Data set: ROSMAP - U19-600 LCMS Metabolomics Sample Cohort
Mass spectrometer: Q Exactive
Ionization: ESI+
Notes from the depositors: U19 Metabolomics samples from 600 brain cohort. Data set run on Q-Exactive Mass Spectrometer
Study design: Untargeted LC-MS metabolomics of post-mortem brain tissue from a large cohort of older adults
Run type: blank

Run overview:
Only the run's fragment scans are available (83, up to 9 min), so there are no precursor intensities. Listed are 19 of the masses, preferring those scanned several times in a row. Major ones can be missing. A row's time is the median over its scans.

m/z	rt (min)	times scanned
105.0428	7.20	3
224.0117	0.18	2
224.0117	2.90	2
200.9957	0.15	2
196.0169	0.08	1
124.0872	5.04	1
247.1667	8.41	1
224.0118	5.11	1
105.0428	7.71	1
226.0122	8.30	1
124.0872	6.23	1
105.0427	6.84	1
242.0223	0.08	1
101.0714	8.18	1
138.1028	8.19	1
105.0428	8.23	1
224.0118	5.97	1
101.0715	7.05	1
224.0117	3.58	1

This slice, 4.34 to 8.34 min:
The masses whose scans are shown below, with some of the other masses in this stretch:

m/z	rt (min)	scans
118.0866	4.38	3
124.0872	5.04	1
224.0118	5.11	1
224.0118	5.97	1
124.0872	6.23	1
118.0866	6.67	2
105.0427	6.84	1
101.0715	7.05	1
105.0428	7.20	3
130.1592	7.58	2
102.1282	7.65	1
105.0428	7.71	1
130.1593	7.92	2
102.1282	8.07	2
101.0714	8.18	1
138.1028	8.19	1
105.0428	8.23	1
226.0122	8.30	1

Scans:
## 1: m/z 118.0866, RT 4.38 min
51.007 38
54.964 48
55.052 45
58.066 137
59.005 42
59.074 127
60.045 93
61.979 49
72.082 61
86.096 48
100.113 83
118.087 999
Ion formula C5H12NO2+; adduct and structure open.
Annotated peaks: 118.087 C5H12NO2+ (precursor) | 72.082 C4H10N+ loss of CH2O2 | 60.045 C2H6NO+ loss of C3H6O | 58.066 C3H8N+ loss of C2H4O2

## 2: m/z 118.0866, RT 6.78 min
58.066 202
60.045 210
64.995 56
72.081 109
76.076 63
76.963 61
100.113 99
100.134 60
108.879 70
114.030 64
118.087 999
Ion formula C5H12NO2+; adduct and structure open.
Annotated peaks: 118.087 C5H12NO2+ (precursor) | 76.076 C3H10NO+ loss of C2H2O | 72.081 C4H10N+ loss of CH2O2 | 60.045 C2H6NO+ loss of C3H6O | 58.066 C3H8N+ loss of C2H4O2

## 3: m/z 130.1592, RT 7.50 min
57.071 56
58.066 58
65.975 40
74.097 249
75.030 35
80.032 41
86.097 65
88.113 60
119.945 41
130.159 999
Ion formula C8H20N+; adduct and structure open. Class: Organonitrogen compounds.
Annotated peaks: 130.159 C8H20N+ (precursor) | 88.113 C5H14N+ loss of C3H6 | 86.097 C5H12N+ loss of C3H8 | 74.097 C4H12N+ loss of C4H8 | 58.066 C3H8N+ loss of C5H12 | 57.071 C4H9+ loss of C4H11N

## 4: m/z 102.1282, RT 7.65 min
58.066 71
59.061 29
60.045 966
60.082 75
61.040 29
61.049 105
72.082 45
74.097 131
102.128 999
Ion formula C6H16N+; adduct and structure open.

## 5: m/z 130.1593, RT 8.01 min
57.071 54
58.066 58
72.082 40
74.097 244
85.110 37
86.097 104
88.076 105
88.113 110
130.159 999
Ion formula C8H20N+; adduct and structure open.
Annotated peaks: 130.159 C8H20N+ (precursor) | 88.113 C5H14N+ loss of C3H6 | 86.097 C5H12N+ loss of C3H8 | 74.097 C4H12N+ loss of C4H8 | 72.082 C4H10N+ loss of C4H10 | 58.066 C3H8N+ loss of C5H12 | 57.071 C4H9+ loss of C4H11N

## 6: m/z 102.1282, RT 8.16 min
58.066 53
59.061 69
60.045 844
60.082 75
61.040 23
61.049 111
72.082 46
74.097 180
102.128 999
Ion formula C6H16N+; adduct and structure open.

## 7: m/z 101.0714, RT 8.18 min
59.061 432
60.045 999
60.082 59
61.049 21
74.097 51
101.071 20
Best ion formula, uncertain: C4H9N2O+.
Annotated peaks: 101.071 C4H9N2O+ (precursor) | 60.045 C2H6NO+ loss of C2H3N | 59.061 C2H7N2+ loss of C2H2O

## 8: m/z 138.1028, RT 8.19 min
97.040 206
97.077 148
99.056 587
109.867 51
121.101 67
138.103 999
Likely formula C7H11N3 ([M+H]+, ion C7H12N3+).

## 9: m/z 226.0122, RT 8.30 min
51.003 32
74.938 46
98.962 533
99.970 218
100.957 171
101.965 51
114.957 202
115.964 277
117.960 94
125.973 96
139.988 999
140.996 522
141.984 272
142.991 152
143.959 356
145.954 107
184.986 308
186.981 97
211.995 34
Reads as inorganic or metal-containing ion.

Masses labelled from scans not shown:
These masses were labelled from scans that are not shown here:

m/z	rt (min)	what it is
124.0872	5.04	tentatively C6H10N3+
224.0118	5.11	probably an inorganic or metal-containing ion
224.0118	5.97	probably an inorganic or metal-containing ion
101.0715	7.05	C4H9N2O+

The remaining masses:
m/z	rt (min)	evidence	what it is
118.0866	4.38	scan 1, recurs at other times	C5H12NO2+ (perhaps background, or a peak's tail)
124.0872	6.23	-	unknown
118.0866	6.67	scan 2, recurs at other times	C5H12NO2+ (perhaps background, or a peak's tail)
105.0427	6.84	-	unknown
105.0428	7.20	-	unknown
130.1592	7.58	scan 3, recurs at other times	C8H20N+ (perhaps background, or a peak's tail)
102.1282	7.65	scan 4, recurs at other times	probably C6H16N+ (perhaps background, or a peak's tail)
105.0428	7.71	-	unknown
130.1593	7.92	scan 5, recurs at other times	C8H20N+ (perhaps background, or a peak's tail)
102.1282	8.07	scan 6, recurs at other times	probably C6H16N+ (perhaps background, or a peak's tail)
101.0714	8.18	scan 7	tentatively C4H9N2O+
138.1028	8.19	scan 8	probably C7H11N3 [M+H]+
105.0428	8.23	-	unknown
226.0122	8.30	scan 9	probably an inorganic or metal-containing ion